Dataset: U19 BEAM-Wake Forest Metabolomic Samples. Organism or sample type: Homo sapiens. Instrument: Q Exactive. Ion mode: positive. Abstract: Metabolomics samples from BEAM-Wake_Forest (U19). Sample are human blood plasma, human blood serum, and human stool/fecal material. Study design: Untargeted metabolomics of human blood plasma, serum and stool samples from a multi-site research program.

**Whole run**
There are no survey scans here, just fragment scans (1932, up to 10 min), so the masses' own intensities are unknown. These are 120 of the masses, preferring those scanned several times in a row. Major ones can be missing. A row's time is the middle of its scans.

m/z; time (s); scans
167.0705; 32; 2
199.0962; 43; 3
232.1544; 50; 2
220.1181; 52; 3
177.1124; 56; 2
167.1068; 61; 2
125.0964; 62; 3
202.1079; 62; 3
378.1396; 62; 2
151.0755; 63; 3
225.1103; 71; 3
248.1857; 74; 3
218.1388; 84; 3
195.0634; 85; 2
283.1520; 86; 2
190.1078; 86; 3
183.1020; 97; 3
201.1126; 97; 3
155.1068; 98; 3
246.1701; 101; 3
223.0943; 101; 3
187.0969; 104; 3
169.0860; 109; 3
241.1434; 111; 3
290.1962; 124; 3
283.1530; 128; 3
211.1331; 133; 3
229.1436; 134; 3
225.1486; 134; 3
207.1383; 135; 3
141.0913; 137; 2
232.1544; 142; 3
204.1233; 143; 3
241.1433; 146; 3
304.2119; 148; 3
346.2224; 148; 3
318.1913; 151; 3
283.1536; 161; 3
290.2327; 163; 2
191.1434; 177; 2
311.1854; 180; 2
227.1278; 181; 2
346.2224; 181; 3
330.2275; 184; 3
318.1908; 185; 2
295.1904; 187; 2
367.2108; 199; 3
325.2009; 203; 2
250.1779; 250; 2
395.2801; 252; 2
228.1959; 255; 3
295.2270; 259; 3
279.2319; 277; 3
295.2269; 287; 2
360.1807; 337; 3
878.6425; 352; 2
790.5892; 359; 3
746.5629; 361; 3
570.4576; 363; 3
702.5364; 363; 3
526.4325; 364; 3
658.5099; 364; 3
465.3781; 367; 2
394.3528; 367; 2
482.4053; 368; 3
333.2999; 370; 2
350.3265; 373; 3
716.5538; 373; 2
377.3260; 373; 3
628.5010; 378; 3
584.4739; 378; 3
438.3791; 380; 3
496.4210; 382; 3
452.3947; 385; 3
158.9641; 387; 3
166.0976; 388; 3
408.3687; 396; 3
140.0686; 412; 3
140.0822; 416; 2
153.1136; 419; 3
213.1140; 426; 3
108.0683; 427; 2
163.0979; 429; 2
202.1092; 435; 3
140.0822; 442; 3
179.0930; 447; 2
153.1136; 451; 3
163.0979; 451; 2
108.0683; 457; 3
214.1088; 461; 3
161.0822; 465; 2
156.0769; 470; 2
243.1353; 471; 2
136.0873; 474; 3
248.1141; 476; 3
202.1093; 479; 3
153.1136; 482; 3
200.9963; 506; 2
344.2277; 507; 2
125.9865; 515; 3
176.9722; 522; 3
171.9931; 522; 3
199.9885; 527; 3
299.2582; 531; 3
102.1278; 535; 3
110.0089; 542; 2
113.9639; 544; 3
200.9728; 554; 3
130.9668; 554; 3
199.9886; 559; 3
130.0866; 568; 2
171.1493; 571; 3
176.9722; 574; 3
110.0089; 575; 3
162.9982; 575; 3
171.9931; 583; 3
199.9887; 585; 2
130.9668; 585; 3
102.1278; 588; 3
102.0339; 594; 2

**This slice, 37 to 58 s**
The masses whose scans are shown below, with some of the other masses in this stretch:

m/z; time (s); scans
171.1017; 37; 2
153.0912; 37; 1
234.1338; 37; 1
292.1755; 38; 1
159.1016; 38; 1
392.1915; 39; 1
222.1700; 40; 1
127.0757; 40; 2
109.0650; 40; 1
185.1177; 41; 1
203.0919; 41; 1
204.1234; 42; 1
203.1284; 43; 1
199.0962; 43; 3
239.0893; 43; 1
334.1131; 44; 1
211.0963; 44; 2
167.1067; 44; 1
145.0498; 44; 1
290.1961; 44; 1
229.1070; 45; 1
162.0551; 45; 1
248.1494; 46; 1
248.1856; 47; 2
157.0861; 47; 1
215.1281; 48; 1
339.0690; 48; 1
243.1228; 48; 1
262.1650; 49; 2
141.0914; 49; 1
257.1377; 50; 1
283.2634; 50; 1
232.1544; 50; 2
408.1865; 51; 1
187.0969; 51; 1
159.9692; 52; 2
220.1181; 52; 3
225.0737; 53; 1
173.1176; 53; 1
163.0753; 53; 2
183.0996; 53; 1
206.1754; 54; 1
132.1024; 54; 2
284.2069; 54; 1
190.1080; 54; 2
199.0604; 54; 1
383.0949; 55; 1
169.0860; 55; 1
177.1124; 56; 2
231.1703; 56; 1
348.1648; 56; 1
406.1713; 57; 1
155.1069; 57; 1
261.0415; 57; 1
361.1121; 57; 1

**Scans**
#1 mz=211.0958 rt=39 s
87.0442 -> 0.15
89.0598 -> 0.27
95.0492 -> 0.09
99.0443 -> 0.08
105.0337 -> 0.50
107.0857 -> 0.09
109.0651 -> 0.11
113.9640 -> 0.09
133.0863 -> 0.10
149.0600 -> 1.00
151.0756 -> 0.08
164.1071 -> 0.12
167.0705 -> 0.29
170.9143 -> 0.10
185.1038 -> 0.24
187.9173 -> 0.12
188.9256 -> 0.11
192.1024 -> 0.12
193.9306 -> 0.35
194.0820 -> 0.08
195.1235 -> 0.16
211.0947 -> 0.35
Likely formula C11H14O4 ([M+H]+, ion C11H15O4+).
Candidates for C11H14O4 [M+H]+, with the chance of each:
- 2-(2-Hydroxyethoxy)ethyl benzoate, O=C(OCCOCCO)c1ccccc1, p=0.16
- not listed, p=0.84
Peaks:
- 211.0947 precursor
- 167.0705 C9H11O3+ (loss of C2H4O)
- 151.0756 C9H11O2+ (loss of C2H4O2)
- 149.0600 C9H9O2+ (loss of C2H6O2)
- 109.0651 C7H9O+
- 107.0857 C8H11+
- 105.0337 C7H5O+
- 99.0443 C5H7O2+
- 95.0492 C6H7O+
- 89.0598 C4H9O2+
- 87.0442 C4H7O2+

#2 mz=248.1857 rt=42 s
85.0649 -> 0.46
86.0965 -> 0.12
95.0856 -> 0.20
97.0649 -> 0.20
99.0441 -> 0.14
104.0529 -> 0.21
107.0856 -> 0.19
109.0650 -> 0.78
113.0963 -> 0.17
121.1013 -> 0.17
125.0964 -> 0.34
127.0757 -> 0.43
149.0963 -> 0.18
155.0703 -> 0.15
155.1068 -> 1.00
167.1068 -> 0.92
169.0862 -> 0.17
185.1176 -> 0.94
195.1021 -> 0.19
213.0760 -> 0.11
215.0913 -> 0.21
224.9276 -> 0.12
Likely formula C12H22O4 ([M+NH4]+, ion C12H26NO4+).
Peaks:
- 185.1176 C10H17O3+
- 167.1068 C10H15O2+
- 155.1068 C9H15O2+
- 149.0963 C10H13O+
- 127.0757 C7H11O2+
- 125.0964 C8H13O+
- 121.1013 C9H13+
- 113.0963 C7H13O+
- 109.0650 C7H9O+
- 107.0856 C8H11+
- 99.0441 C5H7O2+
- 97.0649 C6H9O+
- 95.0856 C7H11+
- 85.0649 C5H9O+

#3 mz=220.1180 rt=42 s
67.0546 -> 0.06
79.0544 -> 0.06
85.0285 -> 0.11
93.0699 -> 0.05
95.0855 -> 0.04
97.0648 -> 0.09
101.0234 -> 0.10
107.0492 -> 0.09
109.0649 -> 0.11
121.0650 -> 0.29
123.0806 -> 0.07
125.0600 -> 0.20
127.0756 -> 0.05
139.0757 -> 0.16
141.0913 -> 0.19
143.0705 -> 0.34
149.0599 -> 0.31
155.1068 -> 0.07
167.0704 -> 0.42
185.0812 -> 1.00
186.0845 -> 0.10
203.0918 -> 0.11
Composition C9H18NO5+; not identified further.
Peaks:
- 203.0918 C9H15O5+ (loss of NH3)
- 185.0812 C9H13O4+ (loss of H2O + NH3)
- 167.0704 C9H11O3+ (loss of 2 H2O + NH3)
- 149.0599 C9H9O2+
- 143.0705 C7H11O3+ (loss of C2H7NO2)
- 141.0913 C8H13O2+ (loss of CH5NO3)
- 139.0757 C8H11O2+
- 127.0756 C7H11O2+ (loss of C2H7NO3)
- 125.0600 C7H9O2+
- 121.0650 C8H9O+
- 109.0649 C7H9O+
- 107.0492 C7H7O+
- 101.0234 C4H5O3+
- 97.0648 C6H9O+
- 95.0855 C7H11+
- 93.0699 C7H9+
- 85.0285 C4H5O2+
- 79.0544 C6H7+
- 67.0546 C5H7+

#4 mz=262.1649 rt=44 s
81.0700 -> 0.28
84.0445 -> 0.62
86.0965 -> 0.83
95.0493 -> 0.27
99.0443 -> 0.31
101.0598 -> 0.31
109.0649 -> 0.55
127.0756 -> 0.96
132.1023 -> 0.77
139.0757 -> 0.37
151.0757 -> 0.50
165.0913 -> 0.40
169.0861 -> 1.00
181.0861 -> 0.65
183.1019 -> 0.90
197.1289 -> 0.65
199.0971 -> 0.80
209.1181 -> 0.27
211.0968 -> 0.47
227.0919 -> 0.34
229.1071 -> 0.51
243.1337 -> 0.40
Composition C12H24NO5+; not identified further.
Peaks:
- 209.1181 C12H17O3+ (loss of 2 H2O + NH3)
- 199.0971 C10H15O4+
- 183.1019 C10H15O3+
- 181.0861 C10H13O3+
- 169.0861 C9H13O3+
- 165.0913 C10H13O2+
- 151.0757 C9H11O2+
- 139.0757 C8H11O2+
- 127.0756 C7H11O2+
- 109.0649 C7H9O+
- 101.0598 C5H9O2+
- 99.0443 C5H7O2+
- 95.0493 C6H7O+
- 81.0700 C6H9+

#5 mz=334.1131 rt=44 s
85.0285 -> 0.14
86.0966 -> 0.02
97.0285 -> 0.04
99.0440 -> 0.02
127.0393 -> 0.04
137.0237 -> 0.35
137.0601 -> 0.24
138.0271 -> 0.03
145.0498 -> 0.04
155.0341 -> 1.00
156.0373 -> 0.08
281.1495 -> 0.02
Composition C13H20NO9+; not identified further.
Peaks:
- 155.0341 C7H7O4+
- 137.0601 C8H9O2+
- 137.0237 C7H5O3+
- 97.0285 C5H5O2+
- 85.0285 C4H5O2+

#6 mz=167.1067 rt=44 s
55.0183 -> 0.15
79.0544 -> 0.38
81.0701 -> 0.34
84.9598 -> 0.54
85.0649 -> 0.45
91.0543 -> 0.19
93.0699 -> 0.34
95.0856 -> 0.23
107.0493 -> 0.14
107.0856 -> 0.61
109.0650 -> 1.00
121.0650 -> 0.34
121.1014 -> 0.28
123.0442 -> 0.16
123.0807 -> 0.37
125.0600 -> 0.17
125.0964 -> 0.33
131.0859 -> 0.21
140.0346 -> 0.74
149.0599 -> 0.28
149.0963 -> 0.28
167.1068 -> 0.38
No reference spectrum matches. Formula: undetermined. Mass differences fit H2O to 149.0963, C2H2O to 125.0964, C2H6O to 121.0650, C2H4O2 to 107.0856. By mass alone: 149.0963 C10H13O+, 125.0964 C8H13O+, 125.0600 C7H9O2+, 123.0442 C7H7O2+, 121.1014 C9H13+, 121.0650 C8H9O+, 109.0650 C7H9O+, 107.0856 C8H11+, 107.0493 C7H7O+, 95.0856 C7H11+, 93.0699 C7H9+, 91.0543 C7H7+, 85.0649 C5H9O+, 81.0701 C6H9+, 79.0544 C6H7+, 55.0183 C3H3O+.

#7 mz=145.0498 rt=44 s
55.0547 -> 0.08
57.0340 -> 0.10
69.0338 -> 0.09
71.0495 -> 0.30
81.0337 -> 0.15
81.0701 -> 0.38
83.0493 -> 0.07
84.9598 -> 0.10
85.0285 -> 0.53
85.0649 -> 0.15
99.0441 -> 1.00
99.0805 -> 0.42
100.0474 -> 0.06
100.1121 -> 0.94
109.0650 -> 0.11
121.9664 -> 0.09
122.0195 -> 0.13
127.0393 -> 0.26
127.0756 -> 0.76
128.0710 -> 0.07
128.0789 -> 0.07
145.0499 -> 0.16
Ion formula probably C6H9O4+.

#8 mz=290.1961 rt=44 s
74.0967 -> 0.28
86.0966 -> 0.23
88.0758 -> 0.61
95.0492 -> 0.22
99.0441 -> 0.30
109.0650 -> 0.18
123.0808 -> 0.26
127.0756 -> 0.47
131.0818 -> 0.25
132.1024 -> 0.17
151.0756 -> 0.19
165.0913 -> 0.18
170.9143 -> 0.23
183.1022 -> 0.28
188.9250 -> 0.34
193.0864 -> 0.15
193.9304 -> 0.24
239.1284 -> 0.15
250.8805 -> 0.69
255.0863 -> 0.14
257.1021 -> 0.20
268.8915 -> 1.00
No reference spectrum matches. Formula: undetermined. By mass alone: 132.1024 C6H14NO2+, 127.0756 C7H11O2+, 99.0441 C5H7O2+, 88.0758 C4H10NO+, 86.0966 C5H12N+, 74.0967 C4H12N+.

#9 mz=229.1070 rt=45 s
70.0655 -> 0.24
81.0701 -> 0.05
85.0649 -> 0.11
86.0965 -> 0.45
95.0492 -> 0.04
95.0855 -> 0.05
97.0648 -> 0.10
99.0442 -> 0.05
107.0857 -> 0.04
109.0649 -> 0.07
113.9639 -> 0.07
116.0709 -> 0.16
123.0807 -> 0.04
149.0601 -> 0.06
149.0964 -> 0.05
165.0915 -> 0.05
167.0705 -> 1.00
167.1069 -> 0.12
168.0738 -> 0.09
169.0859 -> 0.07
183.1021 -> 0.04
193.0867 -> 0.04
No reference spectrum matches. Formula: undetermined. Mass differences fit C5H8O4 to 97.0648. By mass alone: 109.0649 C7H9O+, 99.0442 C5H7O2+, 97.0648 C6H9O+, 95.0855 C7H11+, 86.0965 C5H12N+, 85.0649 C5H9O+, 70.0655 C4H8N+.

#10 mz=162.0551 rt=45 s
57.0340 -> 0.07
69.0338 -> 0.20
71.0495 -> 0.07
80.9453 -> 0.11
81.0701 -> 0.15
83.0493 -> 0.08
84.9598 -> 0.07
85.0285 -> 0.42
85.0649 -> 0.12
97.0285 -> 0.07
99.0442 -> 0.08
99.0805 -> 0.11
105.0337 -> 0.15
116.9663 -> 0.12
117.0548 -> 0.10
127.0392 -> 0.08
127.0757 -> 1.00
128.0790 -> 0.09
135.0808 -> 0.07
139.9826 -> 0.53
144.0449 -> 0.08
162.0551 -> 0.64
Ion formula probably C9H8NO2+. Much of the strong signal is not assigned to this ion.

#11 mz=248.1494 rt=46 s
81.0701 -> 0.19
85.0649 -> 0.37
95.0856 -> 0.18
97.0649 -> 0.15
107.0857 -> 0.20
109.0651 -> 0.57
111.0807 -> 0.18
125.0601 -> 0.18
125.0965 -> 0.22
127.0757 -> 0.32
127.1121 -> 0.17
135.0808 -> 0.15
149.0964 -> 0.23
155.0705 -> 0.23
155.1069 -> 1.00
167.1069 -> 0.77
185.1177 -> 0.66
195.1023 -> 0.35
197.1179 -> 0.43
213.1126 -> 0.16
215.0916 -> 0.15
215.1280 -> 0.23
Likely formula C11H18O5 ([M+NH4]+, ion C11H22NO5+).
Peaks:
- 213.1126 C11H17O4+ (loss of H2O + NH3)
- 195.1023 C11H15O3+ (loss of 2 H2O + NH3)
- 185.1177 C10H17O3+ (loss of CH5NO2)
- 167.1069 C10H15O2+
- 155.1069 C9H15O2+ (loss of C2H7NO3)
- 155.0705 C8H11O3+
- 149.0964 C10H13O+
- 135.0808 C9H11O+
- 127.1121 C8H15O+
- 127.0757 C7H11O2+
- 125.0965 C8H13O+
- 125.0601 C7H9O2+
- 111.0807 C7H11O+
- 109.0651 C7H9O+
- 107.0857 C8H11+
- 97.0649 C6H9O+
- 95.0856 C7H11+
- 85.0649 C5H9O+
- 81.0701 C6H9+

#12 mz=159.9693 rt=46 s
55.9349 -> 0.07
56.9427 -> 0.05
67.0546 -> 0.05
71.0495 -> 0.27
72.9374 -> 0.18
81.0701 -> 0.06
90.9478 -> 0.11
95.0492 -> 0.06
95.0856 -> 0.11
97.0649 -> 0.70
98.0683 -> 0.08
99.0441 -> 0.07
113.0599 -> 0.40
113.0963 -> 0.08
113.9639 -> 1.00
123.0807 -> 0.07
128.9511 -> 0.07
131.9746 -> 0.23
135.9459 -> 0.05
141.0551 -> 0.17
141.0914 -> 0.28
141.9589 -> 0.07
Likely inorganic or metal-containing ion.

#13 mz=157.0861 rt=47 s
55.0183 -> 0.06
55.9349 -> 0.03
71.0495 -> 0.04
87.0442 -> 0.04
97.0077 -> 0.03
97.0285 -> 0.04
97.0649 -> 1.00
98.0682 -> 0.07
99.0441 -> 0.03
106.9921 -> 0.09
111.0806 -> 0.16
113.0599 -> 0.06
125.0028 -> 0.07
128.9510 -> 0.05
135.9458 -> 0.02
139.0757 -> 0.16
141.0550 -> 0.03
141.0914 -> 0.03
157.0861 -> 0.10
Composition C8H13O3+; not identified further.
Peaks:
- 157.0861 precursor
- 139.0757 C8H11O2+ (loss of H2O)
- 113.0599 C6H9O2+ (loss of C2H4O)
- 111.0806 C7H11O+ (loss of CH2O2)
- 97.0649 C6H9O+ (loss of C2H4O2)
- 97.0285 C5H5O2+ (loss of C3H8O)
- 55.0183 C3H3O+

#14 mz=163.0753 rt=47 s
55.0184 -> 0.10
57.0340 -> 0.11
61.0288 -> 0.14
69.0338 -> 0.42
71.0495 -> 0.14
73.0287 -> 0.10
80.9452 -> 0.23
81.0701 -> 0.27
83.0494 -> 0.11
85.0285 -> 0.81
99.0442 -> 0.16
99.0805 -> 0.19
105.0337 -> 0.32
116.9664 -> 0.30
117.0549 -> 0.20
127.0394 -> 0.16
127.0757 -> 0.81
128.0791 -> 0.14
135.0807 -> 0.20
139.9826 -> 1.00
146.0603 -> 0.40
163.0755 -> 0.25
Composition C10H11O2+; not identified further.

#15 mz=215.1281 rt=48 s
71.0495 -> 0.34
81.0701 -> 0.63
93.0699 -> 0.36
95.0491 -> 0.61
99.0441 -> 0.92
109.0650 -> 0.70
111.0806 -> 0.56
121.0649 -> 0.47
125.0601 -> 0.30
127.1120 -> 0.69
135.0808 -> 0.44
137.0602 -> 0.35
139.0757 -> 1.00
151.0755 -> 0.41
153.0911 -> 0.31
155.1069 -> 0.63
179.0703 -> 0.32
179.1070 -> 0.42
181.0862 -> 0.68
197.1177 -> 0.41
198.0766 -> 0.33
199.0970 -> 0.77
The ion is best explained as C11H19O4+.
Peaks:
- 199.0970 C10H15O4+ (loss of CH4)
- 197.1177 C11H17O3+ (loss of H2O)
- 181.0862 C10H13O3+
- 179.1070 C11H15O2+ (loss of 2 H2O)
- 155.1069 C9H15O2+ (loss of C2H4O2)
- 153.0911 C9H13O2+ (loss of C2H6O2)
- 151.0755 C9H11O2+
- 139.0757 C8H11O2+ (loss of C3H8O2)
- 137.0602 C8H9O2+
- 135.0808 C9H11O+
- 127.1120 C8H15O+ (loss of C3H4O3)
- 125.0601 C7H9O2+ (loss of C4H10O2)
- 121.0649 C8H9O+
- 111.0806 C7H11O+
- 109.0650 C7H9O+
- 99.0441 C5H7O2+
- 95.0491 C6H7O+
- 93.0699 C7H9+
- 81.0701 C6H9+
- 71.0495 C4H7O+

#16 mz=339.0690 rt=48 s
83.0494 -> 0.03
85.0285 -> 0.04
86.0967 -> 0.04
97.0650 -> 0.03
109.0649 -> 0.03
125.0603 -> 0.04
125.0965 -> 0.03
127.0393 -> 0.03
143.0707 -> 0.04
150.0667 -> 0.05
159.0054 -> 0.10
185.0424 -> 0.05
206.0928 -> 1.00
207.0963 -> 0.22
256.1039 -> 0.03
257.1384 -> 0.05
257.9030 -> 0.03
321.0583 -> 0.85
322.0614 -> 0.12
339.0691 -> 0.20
Likely formula C13H16O9 ([M+Na]+, ion C13H16NaO9+).

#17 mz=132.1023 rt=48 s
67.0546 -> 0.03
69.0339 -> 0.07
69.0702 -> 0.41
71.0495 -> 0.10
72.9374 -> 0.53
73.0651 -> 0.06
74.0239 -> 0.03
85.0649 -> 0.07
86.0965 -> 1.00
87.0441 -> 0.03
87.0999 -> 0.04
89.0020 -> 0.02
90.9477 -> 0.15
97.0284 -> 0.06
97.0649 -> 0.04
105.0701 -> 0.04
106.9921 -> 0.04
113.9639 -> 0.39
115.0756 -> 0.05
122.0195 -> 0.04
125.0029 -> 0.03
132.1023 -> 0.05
Likely formula C6H13NO2 ([M+H]+, ion C6H14NO2+). Likely class: Carboxylic acids and derivatives.
Candidates for C6H13NO2 [M+H]+, with the chance of each:
- Leucine, CC(C)CC(N)C(=O)O, p=0.22
- Isoleucine, CCC(C)C(N)C(=O)O, p=0.12
- Norleucine, CCCCC(N)C(=O)O, p=0.05
- not listed, p=0.61
Peaks:
- 132.1023 precursor
- 115.0756 C6H11O2+ (loss of NH3)
- 97.0649 C6H9O+ (loss of H2O + NH3)
- 86.0965 C5H12N+ (loss of CH2O2)
- 85.0649 C5H9O+ (loss of CH5NO)
- 73.0651 C4H9O+ (loss of C2H5NO)
- 71.0495 C4H7O+ (loss of C2H7NO)
- 69.0702 C5H9+ (loss of CH5NO2)
- 69.0339 C4H5O+

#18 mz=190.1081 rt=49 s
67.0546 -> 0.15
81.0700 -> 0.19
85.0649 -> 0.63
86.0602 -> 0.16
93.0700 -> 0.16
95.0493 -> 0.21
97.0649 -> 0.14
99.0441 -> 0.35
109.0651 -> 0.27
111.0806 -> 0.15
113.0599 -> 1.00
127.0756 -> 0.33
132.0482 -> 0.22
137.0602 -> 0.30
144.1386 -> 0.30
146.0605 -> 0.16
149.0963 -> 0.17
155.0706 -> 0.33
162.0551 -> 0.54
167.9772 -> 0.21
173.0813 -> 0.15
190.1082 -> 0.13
Likely formula C8H12O4 ([M+NH4]+, ion C8H16NO4+).
Peaks:
- 190.1082 precursor
- 173.0813 C8H13O4+ (loss of NH3)
- 155.0706 C8H11O3+ (loss of H2O + NH3)
- 137.0602 C8H9O2+ (loss of 2 H2O + NH3)
- 127.0756 C7H11O2+ (loss of CH5NO2)
- 113.0599 C6H9O2+ (loss of C2H7NO2)
- 111.0806 C7H11O+ (loss of CH5NO3)
- 109.0651 C7H9O+
- 99.0441 C5H7O2+ (loss of C3H9NO2)
- 97.0649 C6H9O+ (loss of C2H7NO3)
- 95.0493 C6H7O+
- 93.0700 C7H9+
- 85.0649 C5H9O+
- 81.0700 C6H9+
- 67.0546 C5H7+

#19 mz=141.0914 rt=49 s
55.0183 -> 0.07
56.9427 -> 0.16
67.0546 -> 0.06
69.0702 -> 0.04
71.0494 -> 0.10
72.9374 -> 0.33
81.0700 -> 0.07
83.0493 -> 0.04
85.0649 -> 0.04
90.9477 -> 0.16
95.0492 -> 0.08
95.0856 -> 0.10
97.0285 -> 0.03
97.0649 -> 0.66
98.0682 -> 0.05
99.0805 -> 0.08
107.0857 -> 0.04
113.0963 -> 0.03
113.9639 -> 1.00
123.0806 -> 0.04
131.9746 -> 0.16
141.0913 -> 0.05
Composition C8H13O2+; not identified further. May be an in-source fragment. Much of the strong signal is not assigned to this ion.

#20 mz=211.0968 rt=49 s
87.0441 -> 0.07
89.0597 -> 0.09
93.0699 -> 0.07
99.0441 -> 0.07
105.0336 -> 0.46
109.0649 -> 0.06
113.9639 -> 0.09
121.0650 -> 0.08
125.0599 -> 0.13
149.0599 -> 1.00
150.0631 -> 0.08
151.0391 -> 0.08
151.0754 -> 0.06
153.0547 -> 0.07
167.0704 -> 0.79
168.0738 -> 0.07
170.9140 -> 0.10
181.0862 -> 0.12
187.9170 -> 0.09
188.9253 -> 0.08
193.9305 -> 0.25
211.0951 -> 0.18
Ion formula probably C11H15O4+. May be an in-source fragment.
Peaks:
- 211.0951 precursor
- 181.0862 C10H13O3+ (loss of CH2O)
- 167.0704 C9H11O3+ (loss of C2H4O)
- 153.0547 C8H9O3+ (loss of C3H6O)
- 151.0754 C9H11O2+ (loss of C2H4O2)
- 151.0391 C8H7O3+ (loss of C3H8O)
- 149.0599 C9H9O2+ (loss of C2H6O2)
- 125.0599 C7H9O2+ (loss of C4H6O2)
- 121.0650 C8H9O+ (loss of C3H6O3)
- 109.0649 C7H9O+
- 105.0336 C7H5O+
- 99.0441 C5H7O2+
- 93.0699 C7H9+
- 89.0597 C4H9O2+
- 87.0441 C4H7O2+

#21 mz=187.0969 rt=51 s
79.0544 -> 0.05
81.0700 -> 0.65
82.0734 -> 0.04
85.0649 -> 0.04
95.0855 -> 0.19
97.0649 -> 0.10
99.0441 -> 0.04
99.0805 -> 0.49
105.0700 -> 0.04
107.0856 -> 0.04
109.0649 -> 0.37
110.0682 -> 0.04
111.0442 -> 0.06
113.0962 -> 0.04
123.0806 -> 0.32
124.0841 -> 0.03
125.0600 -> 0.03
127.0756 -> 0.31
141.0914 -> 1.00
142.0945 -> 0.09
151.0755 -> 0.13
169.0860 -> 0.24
Composition C9H15O4+; not identified further.
Peaks:
- 169.0860 C9H13O3+ (loss of H2O)
- 151.0755 C9H11O2+ (loss of 2 H2O)
- 141.0914 C8H13O2+ (loss of CH2O2)
- 127.0756 C7H11O2+ (loss of C2H4O2)
- 113.0962 C7H13O+ (loss of C2H2O3)
- 111.0442 C6H7O2+ (loss of C3H8O2)
- 109.0649 C7H9O+ (loss of C2H6O3)
- 105.0700 C8H9+
- 99.0805 C6H11O+ (loss of C3H4O3)
- 97.0649 C6H9O+ (loss of C3H6O3)
- 95.0855 C7H11+ (loss of C2H4O4)
- 81.0700 C6H9+
- 79.0544 C6H7+

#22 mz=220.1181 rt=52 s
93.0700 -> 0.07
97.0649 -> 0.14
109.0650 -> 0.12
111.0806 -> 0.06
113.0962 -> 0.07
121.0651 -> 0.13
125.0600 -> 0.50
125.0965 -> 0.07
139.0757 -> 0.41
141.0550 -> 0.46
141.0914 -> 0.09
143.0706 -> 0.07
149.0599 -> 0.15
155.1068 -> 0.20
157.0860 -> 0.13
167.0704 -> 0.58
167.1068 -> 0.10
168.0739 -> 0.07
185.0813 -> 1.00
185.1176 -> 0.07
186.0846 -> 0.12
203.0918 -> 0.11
Composition C9H18NO5+; not identified further.
Peaks:
- 203.0918 C9H15O5+ (loss of NH3)
- 185.0813 C9H13O4+ (loss of H2O + NH3)
- 167.0704 C9H11O3+ (loss of 2 H2O + NH3)
- 157.0860 C8H13O3+ (loss of CH5NO2)
- 149.0599 C9H9O2+
- 143.0706 C7H11O3+ (loss of C2H7NO2)
- 141.0914 C8H13O2+ (loss of CH5NO3)
- 141.0550 C7H9O3+
- 139.0757 C8H11O2+
- 125.0965 C8H13O+ (loss of CH5NO4)
- 125.0600 C7H9O2+
- 121.0651 C8H9O+
- 113.0962 C7H13O+
- 111.0806 C7H11O+
- 109.0650 C7H9O+
- 97.0649 C6H9O+
- 93.0700 C7H9+

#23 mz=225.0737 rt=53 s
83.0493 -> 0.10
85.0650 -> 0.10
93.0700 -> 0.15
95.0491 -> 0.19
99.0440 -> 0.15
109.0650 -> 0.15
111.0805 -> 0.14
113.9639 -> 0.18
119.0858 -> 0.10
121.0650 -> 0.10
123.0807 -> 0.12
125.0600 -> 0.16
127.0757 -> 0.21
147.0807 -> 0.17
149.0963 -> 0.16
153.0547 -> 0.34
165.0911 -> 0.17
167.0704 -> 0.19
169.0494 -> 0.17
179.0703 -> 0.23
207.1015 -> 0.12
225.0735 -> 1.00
Composition C9H14NaO5+; not identified further. This ion alone may not settle the call.
Peaks:
- 225.0735 precursor
- 169.0494 C8H9O4+
- 167.0704 C9H11O3+
- 153.0547 C8H9O3+
- 127.0757 C7H11O2+ (loss of C2H3NaO3)
- 125.0600 C7H9O2+
- 121.0650 C8H9O+
- 111.0805 C7H11O+
- 109.0650 C7H9O+
- 99.0440 C5H7O2+
- 95.0491 C6H7O+
- 93.0700 C7H9+
- 85.0650 C5H9O+
- 83.0493 C5H7O+

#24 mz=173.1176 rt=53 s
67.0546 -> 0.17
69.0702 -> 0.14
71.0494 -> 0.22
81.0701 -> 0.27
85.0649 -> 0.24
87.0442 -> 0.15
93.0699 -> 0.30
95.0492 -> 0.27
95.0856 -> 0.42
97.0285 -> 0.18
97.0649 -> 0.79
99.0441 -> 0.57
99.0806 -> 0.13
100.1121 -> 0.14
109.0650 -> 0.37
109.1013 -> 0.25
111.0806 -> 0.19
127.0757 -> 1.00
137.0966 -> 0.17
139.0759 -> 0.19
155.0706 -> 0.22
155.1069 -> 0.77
Composition C9H17O3+; not identified further.
Peaks:
- 155.1069 C9H15O2+ (loss of H2O)
- 139.0759 C8H11O2+
- 137.0966 C9H13O+ (loss of 2 H2O)
- 127.0757 C7H11O2+ (loss of C2H6O)
- 111.0806 C7H11O+ (loss of C2H6O2)
- 109.1013 C8H13+ (loss of CH2O2 + H2O)
- 109.0650 C7H9O+
- 99.0806 C6H11O+ (loss of C3H6O2)
- 99.0441 C5H7O2+ (loss of C4H10O)
- 97.0649 C6H9O+ (loss of C3H8O2)
- 95.0856 C7H11+ (loss of C2H6O3)
- 95.0492 C6H7O+
- 93.0699 C7H9+
- 87.0442 C4H7O2+ (loss of C5H10O)
- 85.0649 C5H9O+ (loss of C4H8O2)
- 81.0701 C6H9+ (loss of C3H8O3)
- 71.0494 C4H7O+
- 69.0702 C5H9+
- 67.0546 C5H7+

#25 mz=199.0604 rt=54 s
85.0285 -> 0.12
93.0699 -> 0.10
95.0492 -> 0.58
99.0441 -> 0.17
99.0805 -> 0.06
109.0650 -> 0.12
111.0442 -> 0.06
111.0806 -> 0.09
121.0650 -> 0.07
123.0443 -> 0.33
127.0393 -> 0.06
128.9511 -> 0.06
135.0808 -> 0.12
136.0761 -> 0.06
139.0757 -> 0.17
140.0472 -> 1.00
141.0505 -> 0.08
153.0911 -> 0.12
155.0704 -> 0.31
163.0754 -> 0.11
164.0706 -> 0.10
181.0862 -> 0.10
Composition C9H11O5+; not identified further. Likely class: Benzene and substituted derivatives.
Peaks:
- 155.0704 C8H11O3+ (loss of CO2)
- 140.0472 C7H8O3+•
- 127.0393 C6H7O3+ (loss of C3H4O2)
- 123.0443 C7H7O2+ (loss of C2H4O3)
- 121.0650 C8H9O+ (loss of CH2O4)
- 111.0806 C7H11O+ (loss of C2O4)
- 111.0442 C6H7O2+ (loss of C3H4O3)
- 109.0650 C7H9O+ (loss of C2H2O4)
- 99.0805 C6H11O+ (loss of C3O4)
- 99.0441 C5H7O2+
- 95.0492 C6H7O+
- 93.0699 C7H9+
- 85.0285 C4H5O2+

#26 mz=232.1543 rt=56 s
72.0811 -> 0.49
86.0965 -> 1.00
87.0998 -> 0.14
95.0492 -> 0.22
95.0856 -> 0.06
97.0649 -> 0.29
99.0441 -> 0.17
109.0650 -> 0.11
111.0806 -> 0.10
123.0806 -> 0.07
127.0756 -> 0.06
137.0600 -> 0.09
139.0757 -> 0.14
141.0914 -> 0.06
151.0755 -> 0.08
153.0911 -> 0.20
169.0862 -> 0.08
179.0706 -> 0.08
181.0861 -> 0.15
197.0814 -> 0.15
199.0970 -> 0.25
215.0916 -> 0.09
Composition C11H22NO4+; not identified further.
Peaks:
- 169.0862 C9H13O3+
- 153.0911 C9H13O2+
- 151.0755 C9H11O2+
- 141.0914 C8H13O2+ (loss of C3H9NO2)
- 139.0757 C8H11O2+
- 137.0600 C8H9O2+
- 127.0756 C7H11O2+
- 111.0806 C7H11O+
- 109.0650 C7H9O+
- 99.0441 C5H7O2+
- 97.0649 C6H9O+
- 95.0856 C7H11+
- 95.0492 C6H7O+

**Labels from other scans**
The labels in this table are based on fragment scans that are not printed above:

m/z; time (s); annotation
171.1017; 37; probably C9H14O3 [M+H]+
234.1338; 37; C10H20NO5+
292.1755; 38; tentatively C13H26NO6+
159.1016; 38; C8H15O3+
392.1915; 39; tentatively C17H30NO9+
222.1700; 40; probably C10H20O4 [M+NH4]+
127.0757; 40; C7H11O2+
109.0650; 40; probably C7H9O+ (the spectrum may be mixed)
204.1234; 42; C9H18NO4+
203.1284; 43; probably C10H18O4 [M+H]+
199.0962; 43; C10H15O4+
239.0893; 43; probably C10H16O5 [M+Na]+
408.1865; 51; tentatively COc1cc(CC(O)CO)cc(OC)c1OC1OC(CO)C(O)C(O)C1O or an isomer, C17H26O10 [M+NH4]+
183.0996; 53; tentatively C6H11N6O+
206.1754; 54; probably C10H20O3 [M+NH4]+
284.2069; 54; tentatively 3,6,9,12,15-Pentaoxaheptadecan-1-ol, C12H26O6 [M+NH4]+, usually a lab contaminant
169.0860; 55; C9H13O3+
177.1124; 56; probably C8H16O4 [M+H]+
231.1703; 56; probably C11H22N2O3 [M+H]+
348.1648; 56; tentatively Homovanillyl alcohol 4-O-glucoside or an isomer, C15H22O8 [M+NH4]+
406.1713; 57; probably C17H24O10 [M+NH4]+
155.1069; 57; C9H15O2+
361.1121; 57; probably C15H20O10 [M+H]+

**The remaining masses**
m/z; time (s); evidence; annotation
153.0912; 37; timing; probably [M+H-H2O]+ of the molecule that gives 171.1017 (C9H14O3)
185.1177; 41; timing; probably [M+H-H2O]+ of the molecule that gives 203.1284 (C10H18O4)
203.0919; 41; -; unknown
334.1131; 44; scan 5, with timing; probably [M+NH4]+ of the molecule that gives 339.0690 (C13H16O9)
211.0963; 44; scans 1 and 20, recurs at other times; probably C11H14O4 [M+H]+ (perhaps background, or a peak's tail)
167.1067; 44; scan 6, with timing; probably [M+H-2H2O]+ of the molecule that gives 203.1284 (C10H18O4)
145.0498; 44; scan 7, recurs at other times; tentatively C6H9O4+ (perhaps background, or a peak's tail)
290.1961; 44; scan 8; unknown
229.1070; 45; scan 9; unknown
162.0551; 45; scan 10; tentatively C9H8NO2+ (the spectrum may be mixed)
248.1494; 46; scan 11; probably C11H18O5 [M+NH4]+
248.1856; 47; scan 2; probably C12H22O4 [M+NH4]+
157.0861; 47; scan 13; C8H13O3+
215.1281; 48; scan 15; C11H19O4+
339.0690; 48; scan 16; probably C13H16O9 [M+Na]+
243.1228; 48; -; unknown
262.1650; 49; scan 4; C12H24NO5+
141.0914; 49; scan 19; probably C8H13O2+ (the spectrum may be mixed)
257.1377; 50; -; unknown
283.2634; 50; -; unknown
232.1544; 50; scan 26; C11H22NO4+
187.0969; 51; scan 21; C9H15O4+
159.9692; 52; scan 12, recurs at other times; probably an inorganic or metal-containing ion (perhaps background, or a peak's tail)
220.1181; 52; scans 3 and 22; C9H18NO5+
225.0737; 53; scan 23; probably C9H14NaO5+
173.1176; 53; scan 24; C9H17O3+
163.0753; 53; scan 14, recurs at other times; probably C10H11O2+ (perhaps background, or a peak's tail)
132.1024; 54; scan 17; probably C6H13NO2 [M+H]+
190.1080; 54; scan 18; probably C8H12O4 [M+NH4]+
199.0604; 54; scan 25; C9H11O5+
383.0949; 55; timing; probably [M+Na]+ of the molecule that gives 361.1121 (C15H20O10)
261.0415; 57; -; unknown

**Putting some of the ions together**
- At 37 s, 2 masses probably come from one molecule, C9H14O3: 171.1017 [M+H]+ and 153.0912 [M+H-H2O]+.
- At 43 s, 3 masses probably come from one molecule, C10H18O4: 203.1284 [M+H]+, 185.1177 [M+H-H2O]+ and 167.1067 [M+H-2H2O]+.
- At 48 s, 2 masses probably come from one molecule, C13H16O9: 339.0690 [M+Na]+ and 334.1131 [M+NH4]+.
- At 57 s, 2 masses probably come from one molecule, C15H20O10: 361.1121 [M+H]+ and 383.0949 [M+Na]+.